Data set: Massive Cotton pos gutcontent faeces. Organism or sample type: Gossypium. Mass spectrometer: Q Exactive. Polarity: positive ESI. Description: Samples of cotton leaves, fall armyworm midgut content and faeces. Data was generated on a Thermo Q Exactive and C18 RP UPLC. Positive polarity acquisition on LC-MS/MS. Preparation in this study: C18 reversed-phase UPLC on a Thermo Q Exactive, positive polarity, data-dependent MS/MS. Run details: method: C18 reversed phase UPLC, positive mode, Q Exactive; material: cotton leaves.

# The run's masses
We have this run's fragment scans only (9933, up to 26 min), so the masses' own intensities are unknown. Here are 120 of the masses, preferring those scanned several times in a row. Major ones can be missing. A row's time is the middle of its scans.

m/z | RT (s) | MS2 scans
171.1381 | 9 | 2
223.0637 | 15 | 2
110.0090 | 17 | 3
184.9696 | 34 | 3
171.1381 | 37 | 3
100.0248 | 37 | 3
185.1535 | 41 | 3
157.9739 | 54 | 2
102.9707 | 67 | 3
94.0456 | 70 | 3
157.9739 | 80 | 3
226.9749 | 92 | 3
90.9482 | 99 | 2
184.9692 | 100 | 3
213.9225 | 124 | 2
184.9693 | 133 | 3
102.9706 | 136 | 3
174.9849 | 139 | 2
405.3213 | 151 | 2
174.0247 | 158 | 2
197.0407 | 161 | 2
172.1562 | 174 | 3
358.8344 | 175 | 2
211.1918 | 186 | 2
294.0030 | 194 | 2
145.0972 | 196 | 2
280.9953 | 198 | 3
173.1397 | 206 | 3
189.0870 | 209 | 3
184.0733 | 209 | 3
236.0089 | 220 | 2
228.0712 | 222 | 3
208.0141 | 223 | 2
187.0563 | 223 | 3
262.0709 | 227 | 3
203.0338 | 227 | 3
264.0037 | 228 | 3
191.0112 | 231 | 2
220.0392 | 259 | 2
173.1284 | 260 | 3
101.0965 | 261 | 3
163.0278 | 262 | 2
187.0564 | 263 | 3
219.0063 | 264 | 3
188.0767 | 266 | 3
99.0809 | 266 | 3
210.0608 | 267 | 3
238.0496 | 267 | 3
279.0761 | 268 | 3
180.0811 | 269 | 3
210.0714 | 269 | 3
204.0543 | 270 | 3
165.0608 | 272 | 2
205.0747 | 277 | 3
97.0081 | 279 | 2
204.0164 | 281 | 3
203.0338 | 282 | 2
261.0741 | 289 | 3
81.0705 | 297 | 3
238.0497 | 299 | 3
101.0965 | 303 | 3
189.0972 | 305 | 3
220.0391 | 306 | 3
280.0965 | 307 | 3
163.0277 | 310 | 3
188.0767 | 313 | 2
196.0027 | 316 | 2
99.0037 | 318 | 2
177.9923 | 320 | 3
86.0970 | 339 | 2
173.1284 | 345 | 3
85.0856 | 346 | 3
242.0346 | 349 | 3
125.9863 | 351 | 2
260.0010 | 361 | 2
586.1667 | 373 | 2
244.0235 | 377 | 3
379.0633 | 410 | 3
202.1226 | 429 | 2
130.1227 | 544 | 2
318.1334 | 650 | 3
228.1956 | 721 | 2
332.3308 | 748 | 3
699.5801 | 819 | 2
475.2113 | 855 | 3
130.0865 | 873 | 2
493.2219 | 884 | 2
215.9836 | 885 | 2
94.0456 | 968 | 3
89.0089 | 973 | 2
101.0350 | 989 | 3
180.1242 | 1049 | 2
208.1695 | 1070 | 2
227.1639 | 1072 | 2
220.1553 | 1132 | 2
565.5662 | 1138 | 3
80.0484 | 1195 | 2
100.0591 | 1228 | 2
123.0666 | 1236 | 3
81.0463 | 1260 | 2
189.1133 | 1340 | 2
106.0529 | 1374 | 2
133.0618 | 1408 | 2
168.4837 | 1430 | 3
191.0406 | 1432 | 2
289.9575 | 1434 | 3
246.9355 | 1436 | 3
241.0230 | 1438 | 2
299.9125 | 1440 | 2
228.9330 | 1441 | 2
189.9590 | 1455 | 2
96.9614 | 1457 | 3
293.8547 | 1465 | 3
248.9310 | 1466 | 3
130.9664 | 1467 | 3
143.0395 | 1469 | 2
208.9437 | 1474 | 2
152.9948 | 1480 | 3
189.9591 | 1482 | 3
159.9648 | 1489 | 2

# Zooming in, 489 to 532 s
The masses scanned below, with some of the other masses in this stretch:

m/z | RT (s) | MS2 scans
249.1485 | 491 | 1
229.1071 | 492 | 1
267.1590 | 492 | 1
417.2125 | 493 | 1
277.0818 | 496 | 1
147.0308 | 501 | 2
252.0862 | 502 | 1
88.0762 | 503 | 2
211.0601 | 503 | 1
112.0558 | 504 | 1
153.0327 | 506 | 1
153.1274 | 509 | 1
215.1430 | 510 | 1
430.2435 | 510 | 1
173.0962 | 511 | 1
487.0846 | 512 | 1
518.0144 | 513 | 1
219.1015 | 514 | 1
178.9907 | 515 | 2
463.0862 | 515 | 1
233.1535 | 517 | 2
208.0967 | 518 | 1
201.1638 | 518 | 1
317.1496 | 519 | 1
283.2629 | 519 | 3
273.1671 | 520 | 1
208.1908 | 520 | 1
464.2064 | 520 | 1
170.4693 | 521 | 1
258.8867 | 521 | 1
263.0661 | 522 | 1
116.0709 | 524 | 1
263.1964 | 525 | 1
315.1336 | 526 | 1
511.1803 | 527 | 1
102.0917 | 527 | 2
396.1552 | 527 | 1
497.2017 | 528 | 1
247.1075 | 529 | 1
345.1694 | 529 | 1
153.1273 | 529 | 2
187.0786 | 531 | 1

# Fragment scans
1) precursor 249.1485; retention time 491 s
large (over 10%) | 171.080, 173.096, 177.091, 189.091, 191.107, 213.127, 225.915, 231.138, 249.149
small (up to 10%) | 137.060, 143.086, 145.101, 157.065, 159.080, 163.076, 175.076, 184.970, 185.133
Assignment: Ion formula C15H21O3+; adduct and structure open.
Peak assignments:
- m/z 249.149 precursor
- m/z 231.138 C15H19O2+ (loss of H2O)
- m/z 191.107 C12H15O2+ (loss of C3H6O)
- m/z 189.091 C12H13O2+ (loss of C3H8O)
- m/z 185.133 C14H17+ (loss of CH2O2 + H2O)
- m/z 177.091 C11H13O2+ (loss of C4H8O)
- m/z 175.076 C11H11O2+ (loss of C4H10O)
- m/z 173.096 C12H13O+ (loss of C3H8O2)
- m/z 171.080 C12H11O+
- m/z 163.076 C10H11O2+ (loss of C5H10O)
- m/z 159.080 C11H11O+ (loss of C4H10O2)
- m/z 145.101 C11H13+
- m/z 143.086 C11H11+
- m/z 137.060 C8H9O2+

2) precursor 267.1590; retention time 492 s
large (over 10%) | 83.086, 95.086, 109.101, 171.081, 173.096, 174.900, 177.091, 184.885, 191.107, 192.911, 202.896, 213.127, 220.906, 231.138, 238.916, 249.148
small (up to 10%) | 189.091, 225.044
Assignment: Ion C15H23O4+, likely [M+H]+ of C15H22O4; structure open.

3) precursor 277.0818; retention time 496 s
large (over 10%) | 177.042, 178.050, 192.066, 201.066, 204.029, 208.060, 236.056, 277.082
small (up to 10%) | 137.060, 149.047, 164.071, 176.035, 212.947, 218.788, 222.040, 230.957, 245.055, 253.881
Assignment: Formula candidates: C13H13N2O5+ 0.85. Top candidate: [M+H]+ of C13H12N2O5. Under C13H13N2O5+: fragments: 236.056 C11H10NO5+, 222.040 C10H8NO5+, 208.060 C10H10NO4+, 201.066 C11H9N2O2+, 192.066 C10H10NO3+, 178.050 C9H8NO3+, 176.035 C9H6NO3+, 164.071 C9H10NO2+, 137.060 C8H9O2+. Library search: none.

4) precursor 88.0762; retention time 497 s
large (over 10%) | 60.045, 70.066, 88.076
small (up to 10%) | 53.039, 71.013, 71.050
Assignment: Ion C4H10NO+, likely [M+H]+ of C4H9NO; structure open.
Peak assignments:
- m/z 88.076 precursor
- m/z 71.050 C4H7O+ (loss of NH3)
- m/z 70.066 C4H8N+ (loss of H2O)
- m/z 60.045 C2H6NO+ (loss of C2H4)
Candidates for C4H9NO [M+H]+, with the chance of each:
- N-ethylacetamide, CCNC(C)=O (43%)
- 3-methylazetidin-2-ol, CC1CNC1O (6%)
- 1-methylazetidin-2-ol, CN1CCC1O (6%)
- 2-methylazetidin-2-ol, CC1(O)CCN1 (4%)
- not listed (41%)

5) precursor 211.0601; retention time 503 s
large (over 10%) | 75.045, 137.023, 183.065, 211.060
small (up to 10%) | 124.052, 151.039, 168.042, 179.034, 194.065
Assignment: Ion formula probably C10H11O5+.
Peak assignments:
- m/z 211.060 precursor
- m/z 183.065 C9H11O4+ (loss of CO)
- m/z 151.039 C8H7O3+ (loss of C2H4O2)
- m/z 137.023 C7H5O3+ (loss of C3H6O2)
- m/z 75.045 C3H7O2+

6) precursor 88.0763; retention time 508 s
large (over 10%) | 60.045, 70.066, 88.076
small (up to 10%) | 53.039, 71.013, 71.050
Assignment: Ion C4H10NO+, likely [M+H]+ of C4H9NO; structure open.
Peak assignments:
- m/z 88.076 precursor
- m/z 71.050 C4H7O+ (loss of NH3)
- m/z 70.066 C4H8N+ (loss of H2O)
- m/z 60.045 C2H6NO+ (loss of C2H4)
Candidates for C4H9NO [M+H]+, with the chance of each:
- N-ethylacetamide, CCNC(C)=O (43%)
- 3-methylazetidin-2-ol, CC1CNC1O (6%)
- 1-methylazetidin-2-ol, CN1CCC1O (6%)
- 2-methylazetidin-2-ol, CC1(O)CCN1 (4%)
- not listed (41%)

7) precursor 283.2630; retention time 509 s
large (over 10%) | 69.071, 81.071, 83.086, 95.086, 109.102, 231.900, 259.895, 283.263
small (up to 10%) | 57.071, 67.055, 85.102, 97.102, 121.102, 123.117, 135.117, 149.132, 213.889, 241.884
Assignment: Ion formula C18H35O2+; adduct and structure open.
Peak assignments:
- m/z 283.263 precursor
- m/z 149.132 C11H17+
- m/z 135.117 C10H15+
- m/z 123.117 C9H15+
- m/z 121.102 C9H13+
- m/z 109.102 C8H13+
- m/z 97.102 C7H13+
- m/z 95.086 C7H11+
- m/z 85.102 C6H13+
- m/z 83.086 C6H11+
- m/z 81.071 C6H9+
- m/z 69.071 C5H9+
- m/z 67.055 C5H7+
- m/z 57.071 C4H9+

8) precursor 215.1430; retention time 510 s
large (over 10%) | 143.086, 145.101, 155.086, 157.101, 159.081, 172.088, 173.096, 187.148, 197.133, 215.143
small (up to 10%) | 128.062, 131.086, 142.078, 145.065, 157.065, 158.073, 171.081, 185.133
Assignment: Ion formula C15H19O+; adduct and structure open.
Peak assignments:
- m/z 215.143 precursor
- m/z 197.133 C15H17+ (loss of H2O)
- m/z 187.148 C14H19+ (loss of CO)
- m/z 185.133 C14H17+ (loss of CH2O)
- m/z 173.096 C12H13O+ (loss of C3H6)
- m/z 172.088 C12H12O+•
- m/z 171.081 C12H11O+ (loss of C3H8)
- m/z 159.081 C11H11O+ (loss of C4H8)
- m/z 157.101 C12H13+ (loss of C3H6O)
- m/z 155.086 C12H11+ (loss of C3H8O)
- m/z 145.101 C11H13+ (loss of C4H6O)
- m/z 145.065 C10H9O+ (loss of C5H10)
- m/z 143.086 C11H11+ (loss of C4H8O)
- m/z 131.086 C10H11+ (loss of C5H8O)

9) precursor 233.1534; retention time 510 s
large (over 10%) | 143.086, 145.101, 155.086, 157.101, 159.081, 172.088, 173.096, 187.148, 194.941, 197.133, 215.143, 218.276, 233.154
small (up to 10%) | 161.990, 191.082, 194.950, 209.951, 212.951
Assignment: Ion formula C15H21O2+; adduct and structure open.
Peak assignments:
- m/z 233.154 precursor
- m/z 215.143 C15H19O+ (loss of H2O)
- m/z 197.133 C15H17+ (loss of 2 H2O)
- m/z 187.148 C14H19+ (loss of CH2O2)
- m/z 173.096 C12H13O+ (loss of C3H8O)
- m/z 172.088 C12H12O+•
- m/z 159.081 C11H11O+ (loss of C4H10O)
- m/z 157.101 C12H13+ (loss of C3H8O2)
- m/z 155.086 C12H11+
- m/z 145.101 C11H13+ (loss of C4H8O2)
- m/z 143.086 C11H11+ (loss of C4H10O2)

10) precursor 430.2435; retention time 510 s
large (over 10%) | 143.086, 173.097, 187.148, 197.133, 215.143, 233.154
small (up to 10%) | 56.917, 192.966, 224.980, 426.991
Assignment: Ion C21H36NO8+, likely [M+NH4]+ of C21H32O8; structure open.
Peak assignments:
- m/z 233.154 C15H21O2+
- m/z 215.143 C15H19O+
- m/z 197.133 C15H17+
- m/z 187.148 C14H19+
- m/z 173.097 C12H13O+
- m/z 143.086 C11H11+

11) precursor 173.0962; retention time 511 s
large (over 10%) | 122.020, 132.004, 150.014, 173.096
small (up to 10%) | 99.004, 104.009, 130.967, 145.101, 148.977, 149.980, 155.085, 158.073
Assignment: Ion formula C12H13O+; adduct and structure open. Possibly formed in the source. Some main peaks are unassigned, so the spectrum may be mixed.

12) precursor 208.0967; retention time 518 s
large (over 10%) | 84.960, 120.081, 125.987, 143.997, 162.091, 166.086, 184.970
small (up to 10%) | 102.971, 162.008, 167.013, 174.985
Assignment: [M+H]+ of C11H13NO3: N-acetylphenylalanine, CC(=O)NC(Cc1ccccc1)C(=O)O. Some main peaks are unassigned, so the spectrum may be mixed.

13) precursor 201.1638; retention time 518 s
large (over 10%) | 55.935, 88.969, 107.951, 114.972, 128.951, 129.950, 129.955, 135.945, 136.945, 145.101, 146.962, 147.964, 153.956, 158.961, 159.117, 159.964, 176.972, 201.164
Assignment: Likely inorganic or metal-containing ion.

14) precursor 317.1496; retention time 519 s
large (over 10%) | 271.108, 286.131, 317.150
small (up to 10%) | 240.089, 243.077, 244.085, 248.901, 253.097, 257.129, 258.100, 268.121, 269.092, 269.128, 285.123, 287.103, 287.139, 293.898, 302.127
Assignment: Ion formula probably C17H21N2O4+.
Peak assignments:
- m/z 317.150 precursor
- m/z 302.127 C16H18N2O4+•
- m/z 287.139 C16H19N2O3+ (loss of CH2O)
- m/z 286.131 C16H18N2O3+•
- m/z 271.108 C15H15N2O3+ (loss of C2H6O)
- m/z 269.092 C15H13N2O3+
- m/z 268.121 C16H16N2O2+•
- m/z 258.100 C14H14N2O3+•
- m/z 257.129 C15H17N2O2+ (loss of C2H4O2)
- m/z 253.097 C15H13N2O2+

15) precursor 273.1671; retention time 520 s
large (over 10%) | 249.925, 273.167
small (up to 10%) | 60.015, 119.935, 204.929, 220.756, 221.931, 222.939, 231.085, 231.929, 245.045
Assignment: Likely inorganic or metal-containing ion.

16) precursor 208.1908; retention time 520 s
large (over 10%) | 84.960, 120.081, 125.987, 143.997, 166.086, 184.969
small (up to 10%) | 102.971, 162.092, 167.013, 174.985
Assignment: Likely inorganic or metal-containing ion. This scan alone may not settle the call.

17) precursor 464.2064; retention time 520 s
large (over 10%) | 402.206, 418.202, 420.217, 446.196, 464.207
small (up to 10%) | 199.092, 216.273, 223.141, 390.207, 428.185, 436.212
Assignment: Ion formula probably C27H30NO6+.

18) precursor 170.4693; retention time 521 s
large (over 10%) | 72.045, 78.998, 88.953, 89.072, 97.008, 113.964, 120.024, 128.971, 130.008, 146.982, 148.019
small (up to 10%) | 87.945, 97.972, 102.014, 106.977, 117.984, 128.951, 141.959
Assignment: No confident formula. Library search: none.

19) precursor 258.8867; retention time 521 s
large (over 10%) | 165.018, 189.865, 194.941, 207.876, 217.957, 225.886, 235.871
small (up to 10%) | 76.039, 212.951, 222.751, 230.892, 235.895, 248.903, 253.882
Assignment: Likely iron adduct ion: Fe2C4H5NO5+.

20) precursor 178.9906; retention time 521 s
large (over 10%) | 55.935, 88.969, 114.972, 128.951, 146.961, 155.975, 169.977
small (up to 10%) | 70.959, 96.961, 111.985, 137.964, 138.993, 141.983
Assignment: Likely inorganic or metal-containing ion.

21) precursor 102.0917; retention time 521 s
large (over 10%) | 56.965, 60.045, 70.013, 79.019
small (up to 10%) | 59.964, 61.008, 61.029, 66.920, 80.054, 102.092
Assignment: Ion formula probably C5H12NO+. Another ion of the same compound would help confirm this. Some main peaks are unassigned, so the spectrum may be mixed.

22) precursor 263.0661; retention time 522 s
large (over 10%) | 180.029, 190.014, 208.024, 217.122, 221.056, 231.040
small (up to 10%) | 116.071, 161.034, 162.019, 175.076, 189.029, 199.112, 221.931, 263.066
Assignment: Ion formula probably C12H11N2O5+.
Peak assignments:
- m/z 263.066 precursor
- m/z 231.040 C11H7N2O4+ (loss of CH4O)
- m/z 221.056 C10H9N2O4+ (loss of C2H2O)
- m/z 208.024 C9H6NO5+ (loss of C3H5N)
- m/z 180.029 C8H6NO4+ (loss of C4H5NO)

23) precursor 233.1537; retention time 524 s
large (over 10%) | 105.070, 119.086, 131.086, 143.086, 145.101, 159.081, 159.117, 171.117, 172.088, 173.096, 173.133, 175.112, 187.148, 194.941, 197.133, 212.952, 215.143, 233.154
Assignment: Ion formula C15H21O2+; adduct and structure open.
Peak assignments:
- m/z 233.154 precursor
- m/z 215.143 C15H19O+ (loss of H2O)
- m/z 197.133 C15H17+ (loss of 2 H2O)
- m/z 187.148 C14H19+ (loss of CH2O2)
- m/z 175.112 C12H15O+ (loss of C3H6O)
- m/z 173.133 C13H17+ (loss of C2H4O2)
- m/z 173.096 C12H13O+ (loss of C3H8O)
- m/z 172.088 C12H12O+•
- m/z 171.117 C13H15+ (loss of C2H6O2)
- m/z 159.117 C12H15+ (loss of C3H6O2)
- m/z 159.081 C11H11O+ (loss of C4H10O)
- m/z 145.101 C11H13+ (loss of C4H8O2)
- m/z 143.086 C11H11+ (loss of C4H10O2)
- m/z 131.086 C10H11+
- m/z 119.086 C9H11+
- m/z 105.070 C8H9+

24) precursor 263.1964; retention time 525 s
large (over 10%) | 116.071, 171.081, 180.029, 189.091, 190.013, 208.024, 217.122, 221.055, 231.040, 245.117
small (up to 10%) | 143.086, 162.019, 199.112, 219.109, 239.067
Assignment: Small ions: 116.071 C5H10NO2+. No confident formula. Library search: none.

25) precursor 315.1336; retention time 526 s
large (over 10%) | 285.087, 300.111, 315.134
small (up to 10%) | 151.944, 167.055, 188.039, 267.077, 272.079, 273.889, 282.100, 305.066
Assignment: Ion formula probably C17H19N2O4+.
Peak assignments:
- m/z 315.134 precursor
- m/z 300.111 C16H16N2O4+•
- m/z 285.087 C15H13N2O4+ (loss of C2H6)
- m/z 282.100 C16H14N2O3+•
- m/z 267.077 C15H11N2O3+

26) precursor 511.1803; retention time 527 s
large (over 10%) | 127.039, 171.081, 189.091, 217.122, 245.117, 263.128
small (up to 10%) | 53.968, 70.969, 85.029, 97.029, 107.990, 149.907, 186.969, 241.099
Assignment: Ion formula C24H31O12+; adduct and structure open.
Peak assignments:
- m/z 263.128 C15H19O4+
- m/z 245.117 C15H17O3+
- m/z 217.122 C14H17O2+
- m/z 189.091 C12H13O2+
- m/z 171.081 C12H11O+
- m/z 127.039 C6H7O3+
- m/z 97.029 C5H5O2+
- m/z 85.029 C4H5O2+

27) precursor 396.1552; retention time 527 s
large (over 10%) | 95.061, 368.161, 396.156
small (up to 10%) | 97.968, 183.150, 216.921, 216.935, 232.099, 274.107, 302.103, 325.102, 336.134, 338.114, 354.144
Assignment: Precursor loses CO to 368.161. Small ions: 95.061 C5H7N2+. No confident formula. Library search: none.

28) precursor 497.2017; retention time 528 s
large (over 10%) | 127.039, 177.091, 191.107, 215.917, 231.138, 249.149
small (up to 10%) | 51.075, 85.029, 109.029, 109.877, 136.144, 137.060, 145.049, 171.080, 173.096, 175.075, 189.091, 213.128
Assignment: Ion formula C24H33O11+; adduct and structure open.
Peak assignments:
- m/z 249.149 C15H21O3+
- m/z 231.138 C15H19O2+
- m/z 213.128 C15H17O+
- m/z 191.107 C12H15O2+
- m/z 189.091 C12H13O2+
- m/z 177.091 C11H13O2+
- m/z 175.075 C11H11O2+
- m/z 173.096 C12H13O+
- m/z 171.080 C12H11O+
- m/z 145.049 C6H9O4+
- m/z 127.039 C6H7O3+
- m/z 109.029 C6H5O2+
- m/z 85.029 C4H5O2+

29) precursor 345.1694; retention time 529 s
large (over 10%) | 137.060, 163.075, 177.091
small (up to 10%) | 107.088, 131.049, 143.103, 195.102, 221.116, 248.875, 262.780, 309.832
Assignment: Ion C20H25O5+, likely [M+H]+ of C20H24O5; structure open.
Peak assignments:
- m/z 195.102 C11H15O3+
- m/z 177.091 C11H13O2+
- m/z 163.075 C10H11O2+
- m/z 137.060 C8H9O2+
- m/z 131.049 C9H7O+

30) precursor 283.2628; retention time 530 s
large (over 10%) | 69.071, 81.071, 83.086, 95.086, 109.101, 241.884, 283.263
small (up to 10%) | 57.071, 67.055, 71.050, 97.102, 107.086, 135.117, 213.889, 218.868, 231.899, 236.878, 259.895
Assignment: Ion C18H35O2+, likely [M+H]+ of C18H34O2; structure open.
Peak assignments:
- m/z 283.263 precursor
- m/z 135.117 C10H15+
- m/z 109.101 C8H13+
- m/z 107.086 C8H11+
- m/z 97.102 C7H13+
- m/z 95.086 C7H11+
- m/z 83.086 C6H11+
- m/z 81.071 C6H9+
- m/z 71.050 C4H7O+
- m/z 69.071 C5H9+
- m/z 67.055 C5H7+
- m/z 57.071 C4H9+

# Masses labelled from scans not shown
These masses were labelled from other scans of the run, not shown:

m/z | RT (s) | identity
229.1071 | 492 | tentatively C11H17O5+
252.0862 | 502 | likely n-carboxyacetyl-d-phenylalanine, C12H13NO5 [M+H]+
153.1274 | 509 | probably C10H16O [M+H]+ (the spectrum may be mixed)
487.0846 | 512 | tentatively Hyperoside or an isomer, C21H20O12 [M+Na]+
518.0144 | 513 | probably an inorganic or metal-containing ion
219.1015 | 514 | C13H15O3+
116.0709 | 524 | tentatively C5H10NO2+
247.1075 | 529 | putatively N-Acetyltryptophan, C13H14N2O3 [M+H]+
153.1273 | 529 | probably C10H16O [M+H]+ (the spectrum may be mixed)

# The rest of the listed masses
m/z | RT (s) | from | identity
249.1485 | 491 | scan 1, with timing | probably [M+H-H2O]+ of the molecule that gives 267.1590 (C15H22O4)
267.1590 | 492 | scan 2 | probably C15H22O4 [M+H]+
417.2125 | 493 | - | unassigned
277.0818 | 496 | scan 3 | unassigned
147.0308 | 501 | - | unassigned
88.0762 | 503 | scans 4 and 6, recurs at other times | probably C4H9NO [M+H]+ (perhaps background, or a peak's tail)
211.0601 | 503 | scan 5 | tentatively C10H11O5+
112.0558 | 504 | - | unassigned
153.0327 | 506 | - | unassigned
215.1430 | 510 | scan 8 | C15H19O+
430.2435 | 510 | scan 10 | probably C21H32O8 [M+NH4]+
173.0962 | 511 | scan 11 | probably C12H13O+ (the spectrum may be mixed)
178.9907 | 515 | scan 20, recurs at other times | probably an inorganic or metal-containing ion (perhaps background, or a peak's tail)
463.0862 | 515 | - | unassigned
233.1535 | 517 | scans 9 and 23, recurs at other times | C15H21O2+ (perhaps background, or a peak's tail)
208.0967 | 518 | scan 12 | likely N-acetylphenylalanine, C11H13NO3 [M+H]+ (the spectrum may be mixed)
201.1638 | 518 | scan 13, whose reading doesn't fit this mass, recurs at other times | unassigned (perhaps background, or a peak's tail)
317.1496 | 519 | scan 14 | tentatively C17H21N2O4+
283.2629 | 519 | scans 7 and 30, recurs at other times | probably C18H34O2 [M+H]+ (perhaps background, or a peak's tail)
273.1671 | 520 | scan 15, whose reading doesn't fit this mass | unassigned
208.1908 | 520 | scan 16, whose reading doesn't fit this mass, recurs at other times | unassigned (perhaps background, or a peak's tail)
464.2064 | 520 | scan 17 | tentatively C27H30NO6+
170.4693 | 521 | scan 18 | unassigned
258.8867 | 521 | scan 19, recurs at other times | probably an iron adduct ion (perhaps background, or a peak's tail)
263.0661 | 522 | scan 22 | tentatively C12H11N2O5+
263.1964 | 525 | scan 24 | unassigned
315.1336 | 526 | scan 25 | tentatively C17H19N2O4+
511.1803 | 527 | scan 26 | C24H31O12+
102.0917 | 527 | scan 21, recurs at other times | tentatively C5H12NO+ (the spectrum may be mixed) (perhaps background, or a peak's tail)
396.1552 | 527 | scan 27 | unassigned
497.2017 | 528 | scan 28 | C24H33O11+
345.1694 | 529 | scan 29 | probably C20H24O5 [M+H]+
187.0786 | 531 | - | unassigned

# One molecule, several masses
- At 492 s, 2 masses probably come from one molecule, C15H22O4: 267.1590 [M+H]+ and 249.1485 [M+H-H2O]+.